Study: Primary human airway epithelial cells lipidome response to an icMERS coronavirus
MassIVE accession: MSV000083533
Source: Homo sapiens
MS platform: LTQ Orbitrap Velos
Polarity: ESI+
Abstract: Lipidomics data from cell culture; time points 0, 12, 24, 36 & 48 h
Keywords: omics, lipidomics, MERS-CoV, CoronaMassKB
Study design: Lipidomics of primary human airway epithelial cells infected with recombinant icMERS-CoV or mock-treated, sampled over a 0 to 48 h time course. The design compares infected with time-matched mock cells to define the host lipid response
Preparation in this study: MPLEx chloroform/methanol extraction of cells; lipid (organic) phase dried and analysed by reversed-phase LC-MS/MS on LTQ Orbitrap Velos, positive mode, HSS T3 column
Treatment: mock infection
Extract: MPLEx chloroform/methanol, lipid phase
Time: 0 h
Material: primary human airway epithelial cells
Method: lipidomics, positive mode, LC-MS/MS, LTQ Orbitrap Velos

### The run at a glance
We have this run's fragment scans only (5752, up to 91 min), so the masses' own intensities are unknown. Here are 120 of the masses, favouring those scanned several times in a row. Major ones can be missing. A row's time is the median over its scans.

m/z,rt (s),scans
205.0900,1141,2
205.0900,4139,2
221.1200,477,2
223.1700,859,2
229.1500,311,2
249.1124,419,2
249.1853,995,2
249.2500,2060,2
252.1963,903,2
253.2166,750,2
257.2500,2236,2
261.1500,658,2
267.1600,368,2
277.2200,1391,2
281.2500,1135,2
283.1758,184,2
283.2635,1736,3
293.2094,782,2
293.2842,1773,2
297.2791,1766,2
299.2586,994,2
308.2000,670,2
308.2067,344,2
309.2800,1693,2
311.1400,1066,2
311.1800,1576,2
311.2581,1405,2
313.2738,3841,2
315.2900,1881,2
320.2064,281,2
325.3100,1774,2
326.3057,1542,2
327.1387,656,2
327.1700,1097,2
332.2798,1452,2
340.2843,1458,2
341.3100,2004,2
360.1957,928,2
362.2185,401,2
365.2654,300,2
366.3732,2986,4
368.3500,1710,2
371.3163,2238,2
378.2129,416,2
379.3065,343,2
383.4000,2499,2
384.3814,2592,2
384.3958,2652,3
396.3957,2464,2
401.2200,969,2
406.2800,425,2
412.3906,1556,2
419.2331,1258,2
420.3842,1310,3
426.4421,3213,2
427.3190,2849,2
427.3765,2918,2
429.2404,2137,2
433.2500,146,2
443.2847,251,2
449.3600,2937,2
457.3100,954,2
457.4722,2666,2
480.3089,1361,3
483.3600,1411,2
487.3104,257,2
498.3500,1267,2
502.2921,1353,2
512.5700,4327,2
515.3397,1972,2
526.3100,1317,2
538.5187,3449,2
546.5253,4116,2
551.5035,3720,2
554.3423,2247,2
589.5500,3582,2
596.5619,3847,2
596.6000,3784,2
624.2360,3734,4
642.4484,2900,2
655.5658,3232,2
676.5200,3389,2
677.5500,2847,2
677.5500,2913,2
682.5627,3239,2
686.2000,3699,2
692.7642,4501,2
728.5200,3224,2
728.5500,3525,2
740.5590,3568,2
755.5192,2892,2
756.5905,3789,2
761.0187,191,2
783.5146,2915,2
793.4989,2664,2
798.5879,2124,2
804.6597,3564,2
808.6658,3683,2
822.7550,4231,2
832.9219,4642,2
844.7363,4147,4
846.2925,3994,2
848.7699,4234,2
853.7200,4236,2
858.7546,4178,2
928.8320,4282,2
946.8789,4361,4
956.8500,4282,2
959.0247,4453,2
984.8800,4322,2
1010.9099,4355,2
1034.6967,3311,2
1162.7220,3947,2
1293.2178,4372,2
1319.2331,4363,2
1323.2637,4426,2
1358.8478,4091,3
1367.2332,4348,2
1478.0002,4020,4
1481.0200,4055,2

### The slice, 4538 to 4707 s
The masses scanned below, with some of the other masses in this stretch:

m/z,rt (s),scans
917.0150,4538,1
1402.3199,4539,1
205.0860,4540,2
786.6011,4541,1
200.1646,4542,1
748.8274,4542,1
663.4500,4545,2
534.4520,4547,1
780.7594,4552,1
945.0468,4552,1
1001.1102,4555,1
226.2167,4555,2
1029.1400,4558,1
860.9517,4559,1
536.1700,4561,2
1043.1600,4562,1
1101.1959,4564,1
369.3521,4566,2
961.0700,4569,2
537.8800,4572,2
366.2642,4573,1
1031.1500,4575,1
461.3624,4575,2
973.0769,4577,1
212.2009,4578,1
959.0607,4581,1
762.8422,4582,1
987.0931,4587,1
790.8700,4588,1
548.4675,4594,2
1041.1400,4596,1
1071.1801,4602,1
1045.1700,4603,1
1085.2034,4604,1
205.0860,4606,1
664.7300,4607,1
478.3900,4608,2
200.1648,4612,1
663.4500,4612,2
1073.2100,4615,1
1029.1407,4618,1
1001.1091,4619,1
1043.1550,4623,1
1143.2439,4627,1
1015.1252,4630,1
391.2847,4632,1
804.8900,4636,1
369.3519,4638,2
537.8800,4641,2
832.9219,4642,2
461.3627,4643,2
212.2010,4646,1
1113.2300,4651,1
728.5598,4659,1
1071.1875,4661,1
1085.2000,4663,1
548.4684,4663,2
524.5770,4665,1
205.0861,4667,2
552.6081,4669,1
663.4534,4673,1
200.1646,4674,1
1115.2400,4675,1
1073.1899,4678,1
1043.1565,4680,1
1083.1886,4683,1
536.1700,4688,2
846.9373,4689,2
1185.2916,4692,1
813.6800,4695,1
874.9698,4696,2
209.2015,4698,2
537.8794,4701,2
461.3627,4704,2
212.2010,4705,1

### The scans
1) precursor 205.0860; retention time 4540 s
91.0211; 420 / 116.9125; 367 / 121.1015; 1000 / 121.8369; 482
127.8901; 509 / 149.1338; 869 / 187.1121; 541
Best ion formula, uncertain: C12H13O3+.

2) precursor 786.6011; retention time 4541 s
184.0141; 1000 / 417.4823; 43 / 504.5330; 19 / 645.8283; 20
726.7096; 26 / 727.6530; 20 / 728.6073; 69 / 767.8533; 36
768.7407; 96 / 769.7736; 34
Best ion formula, uncertain: C44H85NO8P+. A better scan would help confirm this. Confidence 0.75.

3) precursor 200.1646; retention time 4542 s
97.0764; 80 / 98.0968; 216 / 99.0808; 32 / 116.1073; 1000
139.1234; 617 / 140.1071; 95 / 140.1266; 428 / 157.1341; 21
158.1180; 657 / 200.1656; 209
C11H22NO2+; most likely C11H21NO2 as [M+H]+. No structure assigned. Confidence 0.74.
Fragment ions: 98.0968 C6H12N+; 116.1073 C6H14NO+; 140.1071 C8H14NO+; 158.1180 C8H16NO2+; 200.1656 C11H22NO2+ precursor

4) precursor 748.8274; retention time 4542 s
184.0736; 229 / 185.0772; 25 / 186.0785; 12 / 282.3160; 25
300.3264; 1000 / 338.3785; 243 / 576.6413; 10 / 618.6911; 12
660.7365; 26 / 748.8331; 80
Level 4: C51H106NO+.
Fragment ions: 300.3264 C19H42NO+; 338.3785 C23H48N+; 748.8331 C51H106NO+ precursor

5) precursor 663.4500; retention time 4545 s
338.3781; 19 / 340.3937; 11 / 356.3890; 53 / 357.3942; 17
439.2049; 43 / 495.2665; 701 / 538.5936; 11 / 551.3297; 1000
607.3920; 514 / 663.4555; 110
Likely Tris(2,4-di-tert-butylphenyl)phosphate, CC(C)(C)c1ccc(OP(=O)(Oc2ccc(C(C)(C)C)cc2C(C)(C)C)Oc2ccc(C(C)(C)C)cc2C(C)(C)C)c(C(C)(C)C)c1 (C42H63O4P, [M+H]+). Confidence 0.80. Likely class: Organic phosphoric acids and derivatives.
Fragment ions: 439.2049 C26H32O4P+; 495.2665 C30H40O4P+; 551.3297 C34H48O4P+; 607.3920 C38H56O4P+; 663.4555 C42H64O4P+ precursor
Ranked candidates for C42H63O4P [M+H]+: Tris(2,4-di-tert-butylphenyl)phosphate, CC(C)(C)c1ccc(OP(=O)(Oc2ccc(C(C)(C)C)cc2C(C)(C)C)Oc2ccc(C(C)(C)C)cc2C(C)(C)C)c(C(C)(C)C)c1, p=80%; tris(3,5-ditert-butylphenyl) phosphate, CC(C)(C)c1cc(OP(=O)(Oc2cc(C(C)(C)C)cc(C(C)(C)C)c2)Oc2cc(C(C)(C)C)cc(C(C)(C)C)c2)cc(C(C)(C)C)c1, p=4%; other, p=16%

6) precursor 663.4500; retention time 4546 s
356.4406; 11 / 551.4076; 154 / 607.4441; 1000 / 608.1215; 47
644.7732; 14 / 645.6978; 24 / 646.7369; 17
The ion is C42H64O4P+. A better scan would help confirm this. Some main peaks are unassigned, so the spectrum may be mixed.

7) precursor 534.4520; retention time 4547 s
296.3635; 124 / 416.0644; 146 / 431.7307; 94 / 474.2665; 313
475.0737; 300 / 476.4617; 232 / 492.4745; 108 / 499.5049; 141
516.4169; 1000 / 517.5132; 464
Best ion formula, uncertain: C33H60NO4+.

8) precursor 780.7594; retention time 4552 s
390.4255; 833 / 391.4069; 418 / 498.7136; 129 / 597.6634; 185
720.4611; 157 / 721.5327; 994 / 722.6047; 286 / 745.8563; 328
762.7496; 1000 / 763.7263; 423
Best ion formula, uncertain: C53H98NO2+.

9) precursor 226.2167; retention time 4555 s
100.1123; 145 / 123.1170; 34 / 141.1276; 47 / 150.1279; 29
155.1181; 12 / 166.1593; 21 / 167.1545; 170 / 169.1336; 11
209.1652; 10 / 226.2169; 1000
Best ion formula, uncertain: C14H28NO+. The call may need more than this one scan. Confidence 0.84.
Fragment ions: 100.1123 C6H14N+; 123.1170 C9H15+; 141.1276 C9H17O+; 166.1593 C11H20N+; 226.2169 C14H28NO+ precursor

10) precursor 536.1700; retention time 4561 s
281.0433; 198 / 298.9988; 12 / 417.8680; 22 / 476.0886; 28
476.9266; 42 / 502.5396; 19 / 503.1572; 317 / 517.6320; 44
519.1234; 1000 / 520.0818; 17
Reads as siloxane background ion. A better scan would help confirm this. Confidence 0.93.

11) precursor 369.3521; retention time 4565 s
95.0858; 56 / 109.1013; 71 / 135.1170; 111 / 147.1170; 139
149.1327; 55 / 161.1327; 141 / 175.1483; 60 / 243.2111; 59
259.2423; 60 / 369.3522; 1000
The ion is C27H45+. Confidence 1.00. Likely class: Steroids and steroid derivatives.
Fragment ions: 95.0858 C7H11+; 109.1013 C8H13+; 135.1170 C10H15+; 147.1170 C11H15+; 149.1327 C11H17+; 161.1327 C12H17+; 175.1483 C13H19+; 243.2111 C18H27+; 259.2423 C19H31+; 369.3522 C27H45+ precursor

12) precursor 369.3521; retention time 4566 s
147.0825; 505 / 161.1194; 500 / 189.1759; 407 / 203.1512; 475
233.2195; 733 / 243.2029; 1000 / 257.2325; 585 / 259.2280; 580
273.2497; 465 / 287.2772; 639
The ion is C27H45+. A better scan would help confirm this. Some main peaks are unassigned, so the spectrum may be mixed.

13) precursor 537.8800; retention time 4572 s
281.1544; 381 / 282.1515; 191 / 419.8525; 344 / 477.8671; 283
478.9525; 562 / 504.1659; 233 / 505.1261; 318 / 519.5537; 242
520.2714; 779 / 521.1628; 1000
Reads as inorganic or metal-containing ion. A better scan would help confirm this. Confidence 0.78.

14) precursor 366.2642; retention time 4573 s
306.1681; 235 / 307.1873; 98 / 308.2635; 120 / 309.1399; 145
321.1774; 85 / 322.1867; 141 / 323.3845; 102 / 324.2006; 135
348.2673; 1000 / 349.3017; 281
Best ion formula, uncertain: C21H36NO4+. A better scan would help confirm this. Some main peaks are unassigned, so the spectrum may be mixed.

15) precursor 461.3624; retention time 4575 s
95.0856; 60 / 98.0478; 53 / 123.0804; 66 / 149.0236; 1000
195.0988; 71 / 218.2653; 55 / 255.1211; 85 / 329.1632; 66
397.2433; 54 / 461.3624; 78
Best ion formula, uncertain: C29H49O4+. A better scan would help confirm this. Confidence 0.60.
Fragment ions: 95.0856 C7H11+; 123.0804 C8H11O+; 149.0236 C8H5O3+; 461.3624 C29H49O4+ precursor
Ranked candidates for C29H48O4 [M+H]+: 1-O-decyl 2-O-undecyl benzene-1,2-dicarboxylate, CCCCCCCCCCCOC(=O)c1ccccc1C(=O)OCCCCCCCCCC, p=11%; 2-henicosoxycarbonylbenzoic acid, CCCCCCCCCCCCCCCCCCCCCOC(=O)c1ccccc1C(=O)O, p=4%; other, p=85%

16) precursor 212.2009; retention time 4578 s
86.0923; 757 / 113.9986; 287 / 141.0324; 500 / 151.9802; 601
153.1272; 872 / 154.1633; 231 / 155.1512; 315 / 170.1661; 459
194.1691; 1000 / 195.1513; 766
Best ion formula, uncertain: C13H26NO+. Some main peaks are unassigned, so the spectrum may be mixed.

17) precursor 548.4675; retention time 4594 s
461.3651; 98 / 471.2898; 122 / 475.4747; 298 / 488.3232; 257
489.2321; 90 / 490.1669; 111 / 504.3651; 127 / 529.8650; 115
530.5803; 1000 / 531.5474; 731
Best ion formula, uncertain: C34H62NO4+. A better scan would help confirm this.

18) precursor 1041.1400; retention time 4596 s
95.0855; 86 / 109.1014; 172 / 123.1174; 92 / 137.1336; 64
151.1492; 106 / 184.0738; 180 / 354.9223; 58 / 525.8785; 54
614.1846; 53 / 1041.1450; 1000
Small ions: 151.1492 C11H19+, 137.1336 C10H17+, 123.1174 C9H15+, 109.1014 C8H13+, 95.0855 C7H11+.

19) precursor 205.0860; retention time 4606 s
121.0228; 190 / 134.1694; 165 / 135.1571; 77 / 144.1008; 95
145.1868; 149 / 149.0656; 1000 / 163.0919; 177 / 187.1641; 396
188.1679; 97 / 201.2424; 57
Best ion formula, uncertain: C12H13O3+. A better scan would help confirm this. Some main peaks are unassigned, so the spectrum may be mixed.

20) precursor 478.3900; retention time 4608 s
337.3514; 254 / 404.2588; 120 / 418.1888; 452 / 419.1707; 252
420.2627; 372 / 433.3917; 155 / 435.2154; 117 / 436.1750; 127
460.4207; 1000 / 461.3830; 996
Best ion formula, uncertain: C29H52NO4+. Some main peaks are unassigned, so the spectrum may be mixed.

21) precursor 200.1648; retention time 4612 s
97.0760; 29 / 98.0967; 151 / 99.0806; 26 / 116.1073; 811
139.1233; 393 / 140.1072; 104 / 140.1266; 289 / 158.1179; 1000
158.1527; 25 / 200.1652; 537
C11H22NO2+; most likely C11H21NO2 as [M+H]+. No structure assigned. Confidence 0.74.
Fragment ions: 98.0967 C6H12N+; 116.1073 C6H14NO+; 140.1072 C8H14NO+; 158.1179 C8H16NO2+; 200.1652 C11H22NO2+ precursor

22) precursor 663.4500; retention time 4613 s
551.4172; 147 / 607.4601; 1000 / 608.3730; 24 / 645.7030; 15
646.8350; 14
The ion is C42H64O4P+. A better scan would help confirm this.

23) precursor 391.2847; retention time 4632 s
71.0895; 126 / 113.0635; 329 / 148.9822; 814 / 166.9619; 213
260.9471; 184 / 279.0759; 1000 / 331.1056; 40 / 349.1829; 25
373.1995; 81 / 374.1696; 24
Best ion formula, uncertain: C24H39O4+. A better scan would help confirm this. Some main peaks are unassigned, so the spectrum may be mixed.

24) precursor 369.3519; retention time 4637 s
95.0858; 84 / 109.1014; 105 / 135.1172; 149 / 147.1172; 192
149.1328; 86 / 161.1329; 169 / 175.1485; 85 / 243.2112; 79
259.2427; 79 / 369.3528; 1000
The ion is C27H45+. Confidence 1.00. Likely class: Steroids and steroid derivatives.
Fragment ions: 95.0858 C7H11+; 109.1014 C8H13+; 135.1172 C10H15+; 147.1172 C11H15+; 149.1328 C11H17+; 161.1329 C12H17+; 175.1485 C13H19+; 243.2112 C18H27+; 259.2427 C19H31+; 369.3528 C27H45+ precursor

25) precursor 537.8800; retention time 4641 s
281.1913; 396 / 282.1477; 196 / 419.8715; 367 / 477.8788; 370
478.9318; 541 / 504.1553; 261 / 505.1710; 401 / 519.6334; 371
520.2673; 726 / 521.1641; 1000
Reads as inorganic or metal-containing ion. A better scan would help confirm this. Confidence 0.78.

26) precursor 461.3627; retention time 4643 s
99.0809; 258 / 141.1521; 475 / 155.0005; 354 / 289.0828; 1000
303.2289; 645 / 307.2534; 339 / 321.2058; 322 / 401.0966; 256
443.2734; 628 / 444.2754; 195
Best ion formula, uncertain: C29H49O4+. A better scan would help confirm this. Some main peaks are unassigned, so the spectrum may be mixed.

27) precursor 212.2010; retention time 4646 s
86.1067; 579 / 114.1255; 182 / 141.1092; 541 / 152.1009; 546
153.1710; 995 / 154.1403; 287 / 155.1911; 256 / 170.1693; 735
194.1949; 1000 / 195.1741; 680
Best ion formula, uncertain: C13H26NO+. Some main peaks are unassigned, so the spectrum may be mixed.

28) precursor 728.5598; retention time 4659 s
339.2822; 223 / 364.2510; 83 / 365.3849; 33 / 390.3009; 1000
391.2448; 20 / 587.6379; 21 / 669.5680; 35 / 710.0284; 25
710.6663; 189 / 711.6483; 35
Likely the lipid PE O-36:3 (C41H78NO7P, [M+H]+). Confidence 0.83.
Fragment ions: 364.2510 C21H34NO4+; 390.3009 C24H40NO3+

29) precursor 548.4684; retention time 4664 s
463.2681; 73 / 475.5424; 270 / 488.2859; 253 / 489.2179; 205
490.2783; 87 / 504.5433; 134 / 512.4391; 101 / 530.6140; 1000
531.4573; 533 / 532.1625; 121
Best ion formula, uncertain: C34H62NO4+. Some main peaks are unassigned, so the spectrum may be mixed.

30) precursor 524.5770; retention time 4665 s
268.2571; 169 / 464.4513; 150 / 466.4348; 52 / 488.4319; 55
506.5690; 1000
The ion is C35H74NO+. Confidence 0.98.
Fragment ions: 506.5690 C35H72N+
Ranked candidates for C35H73NO [M+H]+: N-heptadecyl-N-octadecylhydroxylamine, CCCCCCCCCCCCCCCCCCN(O)CCCCCCCCCCCCCCCCC, p=14%; 18-(heptadecylamino)octadecan-7-ol, CCCCCCCCCCCCCCCCCNCCCCCCCCCCCC(O)CCCCCC, p=5%; other, p=81%

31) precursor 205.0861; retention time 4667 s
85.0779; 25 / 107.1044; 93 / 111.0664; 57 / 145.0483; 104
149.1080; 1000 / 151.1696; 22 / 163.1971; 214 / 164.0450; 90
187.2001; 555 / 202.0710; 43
Small ions: 111.0664 C4H7N4+.

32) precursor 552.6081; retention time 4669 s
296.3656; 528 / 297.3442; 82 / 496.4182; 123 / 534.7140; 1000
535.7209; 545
Reads as inorganic or metal-containing ion. Confidence 0.80.

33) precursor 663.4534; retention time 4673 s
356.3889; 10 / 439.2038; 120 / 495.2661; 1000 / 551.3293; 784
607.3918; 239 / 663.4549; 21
Likely Tris(2,4-di-tert-butylphenyl)phosphate, CC(C)(C)c1ccc(OP(=O)(Oc2ccc(C(C)(C)C)cc2C(C)(C)C)Oc2ccc(C(C)(C)C)cc2C(C)(C)C)c(C(C)(C)C)c1 (C42H63O4P, [M+H]+). Confidence 0.80. Likely class: Organic phosphoric acids and derivatives.
Fragment ions: 439.2038 C26H32O4P+; 495.2661 C30H40O4P+; 551.3293 C34H48O4P+; 607.3918 C38H56O4P+; 663.4549 C42H64O4P+ precursor
Ranked candidates for C42H63O4P [M+H]+: Tris(2,4-di-tert-butylphenyl)phosphate, CC(C)(C)c1ccc(OP(=O)(Oc2ccc(C(C)(C)C)cc2C(C)(C)C)Oc2ccc(C(C)(C)C)cc2C(C)(C)C)c(C(C)(C)C)c1, p=80%; tris(3,5-ditert-butylphenyl) phosphate, CC(C)(C)c1cc(OP(=O)(Oc2cc(C(C)(C)C)cc(C(C)(C)C)c2)Oc2cc(C(C)(C)C)cc(C(C)(C)C)c2)cc(C(C)(C)C)c1, p=4%; other, p=16%

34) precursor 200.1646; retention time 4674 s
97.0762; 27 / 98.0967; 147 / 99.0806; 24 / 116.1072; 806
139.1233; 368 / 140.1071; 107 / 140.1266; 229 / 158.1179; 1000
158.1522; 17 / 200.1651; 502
C11H22NO2+; most likely C11H21NO2 as [M+H]+. No structure assigned. Confidence 0.74.
Fragment ions: 98.0967 C6H12N+; 116.1072 C6H14NO+; 140.1071 C8H14NO+; 158.1179 C8H16NO2+; 200.1651 C11H22NO2+ precursor

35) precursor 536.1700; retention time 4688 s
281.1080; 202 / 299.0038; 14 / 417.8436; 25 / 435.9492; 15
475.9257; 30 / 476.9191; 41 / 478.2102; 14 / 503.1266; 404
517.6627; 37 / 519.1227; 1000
Reads as siloxane background ion. A better scan would help confirm this. Confidence 0.93.

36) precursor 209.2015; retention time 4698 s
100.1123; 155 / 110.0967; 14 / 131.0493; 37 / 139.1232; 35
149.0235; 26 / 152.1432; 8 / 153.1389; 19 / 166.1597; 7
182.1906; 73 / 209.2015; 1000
C13H25N2+; most likely C13H24N2 as [M+H]+. No structure assigned. Confidence 0.80.
Fragment ions: 100.1123 C6H14N+; 110.0967 C7H12N+; 139.1232 C8H15N2+; 152.1432 C10H18N+; 153.1389 C9H17N2+; 166.1597 C11H20N+; 182.1906 C12H24N+; 209.2015 C13H25N2+ precursor

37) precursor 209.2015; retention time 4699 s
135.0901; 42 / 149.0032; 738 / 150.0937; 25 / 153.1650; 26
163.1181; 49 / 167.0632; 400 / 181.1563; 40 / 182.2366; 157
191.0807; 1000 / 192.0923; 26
The ion is C13H25N2+. A better scan would help confirm this. Some main peaks are unassigned, so the spectrum may be mixed.

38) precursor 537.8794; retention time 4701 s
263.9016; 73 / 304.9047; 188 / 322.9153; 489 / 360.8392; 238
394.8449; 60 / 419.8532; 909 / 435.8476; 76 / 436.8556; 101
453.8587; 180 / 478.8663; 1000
Reads as inorganic or metal-containing ion. Confidence 0.80.

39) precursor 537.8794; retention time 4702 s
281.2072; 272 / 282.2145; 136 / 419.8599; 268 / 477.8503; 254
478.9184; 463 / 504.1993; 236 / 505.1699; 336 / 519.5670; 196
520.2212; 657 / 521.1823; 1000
Reads as inorganic or metal-containing ion. A better scan would help confirm this. Confidence 0.78.

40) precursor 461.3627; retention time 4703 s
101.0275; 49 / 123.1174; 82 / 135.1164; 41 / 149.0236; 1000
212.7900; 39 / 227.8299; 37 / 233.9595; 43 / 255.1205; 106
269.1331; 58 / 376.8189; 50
Best ion formula, uncertain: C29H49O4+. The call may need more than this one scan. Confidence 0.55.
Fragment ions: 123.1174 C9H15+; 135.1164 C10H15+; 149.0236 C8H5O3+

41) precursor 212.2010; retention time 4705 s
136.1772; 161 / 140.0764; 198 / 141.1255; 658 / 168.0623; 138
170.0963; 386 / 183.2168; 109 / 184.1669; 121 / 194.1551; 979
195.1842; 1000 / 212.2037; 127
Best ion formula, uncertain: C13H26NO+. Some main peaks are unassigned, so the spectrum may be mixed.

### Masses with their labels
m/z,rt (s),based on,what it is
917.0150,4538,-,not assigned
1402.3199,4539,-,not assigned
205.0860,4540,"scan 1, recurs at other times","tentatively C12H13O3+ (perhaps background, or a peak's tail)"
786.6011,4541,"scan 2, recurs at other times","tentatively C44H85NO8P+ (perhaps background, or a peak's tail)"
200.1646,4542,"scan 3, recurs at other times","probably C11H21NO2 [M+H]+ (perhaps background, or a peak's tail)"
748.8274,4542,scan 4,C51H106NO+
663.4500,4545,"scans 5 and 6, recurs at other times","likely Tris(2,4-di-tert-butylphenyl)phosphate, C42H63O4P [M+H]+, usually a lab contaminant (perhaps background, or a peak's tail)"
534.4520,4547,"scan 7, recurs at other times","tentatively C33H60NO4+ (perhaps background, or a peak's tail)"
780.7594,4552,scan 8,tentatively C53H98NO2+
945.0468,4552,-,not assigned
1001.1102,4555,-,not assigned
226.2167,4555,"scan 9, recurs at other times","tentatively C14H28NO+ (perhaps background, or a peak's tail)"
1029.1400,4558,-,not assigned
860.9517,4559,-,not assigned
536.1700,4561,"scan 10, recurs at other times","probably a siloxane background ion (perhaps background, or a peak's tail)"
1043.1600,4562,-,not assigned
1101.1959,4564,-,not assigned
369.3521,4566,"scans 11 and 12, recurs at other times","C27H45+ (perhaps background, or a peak's tail)"
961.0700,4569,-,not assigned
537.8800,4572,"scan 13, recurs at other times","probably an inorganic or metal-containing ion (perhaps background, or a peak's tail)"
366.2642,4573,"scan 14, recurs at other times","tentatively C21H36NO4+ (the spectrum may be mixed) (perhaps background, or a peak's tail)"
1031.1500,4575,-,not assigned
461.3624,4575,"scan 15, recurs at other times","tentatively C29H49O4+ (perhaps background, or a peak's tail)"
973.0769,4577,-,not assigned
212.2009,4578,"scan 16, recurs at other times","tentatively C13H26NO+ (the spectrum may be mixed) (perhaps background, or a peak's tail)"
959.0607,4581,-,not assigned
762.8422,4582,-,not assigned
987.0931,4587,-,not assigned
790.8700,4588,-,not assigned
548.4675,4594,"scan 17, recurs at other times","tentatively C34H62NO4+ (perhaps background, or a peak's tail)"
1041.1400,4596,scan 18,not assigned
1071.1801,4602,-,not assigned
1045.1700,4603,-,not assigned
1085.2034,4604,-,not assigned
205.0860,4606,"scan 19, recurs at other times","tentatively C12H13O3+ (the spectrum may be mixed) (perhaps background, or a peak's tail)"
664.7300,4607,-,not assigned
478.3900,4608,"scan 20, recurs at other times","tentatively C29H52NO4+ (the spectrum may be mixed) (perhaps background, or a peak's tail)"
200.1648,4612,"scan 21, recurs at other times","probably C11H21NO2 [M+H]+ (perhaps background, or a peak's tail)"
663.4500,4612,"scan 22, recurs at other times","probably C42H64O4P+ (perhaps background, or a peak's tail)"
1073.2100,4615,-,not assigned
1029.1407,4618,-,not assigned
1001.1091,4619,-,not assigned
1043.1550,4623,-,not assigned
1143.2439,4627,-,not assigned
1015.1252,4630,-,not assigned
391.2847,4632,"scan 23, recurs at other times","tentatively C24H39O4+ (the spectrum may be mixed) (perhaps background, or a peak's tail)"
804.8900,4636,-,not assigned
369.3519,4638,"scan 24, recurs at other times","C27H45+ (perhaps background, or a peak's tail)"
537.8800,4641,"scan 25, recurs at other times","probably an inorganic or metal-containing ion (perhaps background, or a peak's tail)"
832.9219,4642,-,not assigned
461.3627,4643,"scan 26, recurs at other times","tentatively C29H49O4+ (the spectrum may be mixed) (perhaps background, or a peak's tail)"
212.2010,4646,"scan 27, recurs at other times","tentatively C13H26NO+ (the spectrum may be mixed) (perhaps background, or a peak's tail)"
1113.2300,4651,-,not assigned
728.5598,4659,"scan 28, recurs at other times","likely PE O-36:3, C41H78NO7P [M+H]+ (perhaps background, or a peak's tail)"
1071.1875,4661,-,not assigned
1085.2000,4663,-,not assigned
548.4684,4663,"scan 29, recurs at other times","tentatively C34H62NO4+ (the spectrum may be mixed) (perhaps background, or a peak's tail)"
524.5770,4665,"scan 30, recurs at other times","C35H74NO+ (perhaps background, or a peak's tail)"
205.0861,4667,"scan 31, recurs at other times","not assigned (perhaps background, or a peak's tail)"
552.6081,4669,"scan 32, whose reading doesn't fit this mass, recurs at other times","not assigned (perhaps background, or a peak's tail)"
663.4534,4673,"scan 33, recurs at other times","likely Tris(2,4-di-tert-butylphenyl)phosphate, C42H63O4P [M+H]+, usually a lab contaminant (perhaps background, or a peak's tail)"
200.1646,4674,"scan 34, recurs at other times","probably C11H21NO2 [M+H]+ (perhaps background, or a peak's tail)"
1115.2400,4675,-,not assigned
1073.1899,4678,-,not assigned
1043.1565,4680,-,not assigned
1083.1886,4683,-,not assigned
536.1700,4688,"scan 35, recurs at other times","probably a siloxane background ion (perhaps background, or a peak's tail)"
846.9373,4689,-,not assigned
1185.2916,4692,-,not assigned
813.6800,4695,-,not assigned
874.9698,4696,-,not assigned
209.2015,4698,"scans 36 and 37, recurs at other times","probably C13H24N2 [M+H]+ (perhaps background, or a peak's tail)"
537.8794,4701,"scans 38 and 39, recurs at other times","probably an inorganic or metal-containing ion (perhaps background, or a peak's tail)"
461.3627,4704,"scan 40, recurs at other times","tentatively C29H49O4+ (perhaps background, or a peak's tail)"
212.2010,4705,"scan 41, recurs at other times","tentatively C13H26NO+ (the spectrum may be mixed) (perhaps background, or a peak's tail)"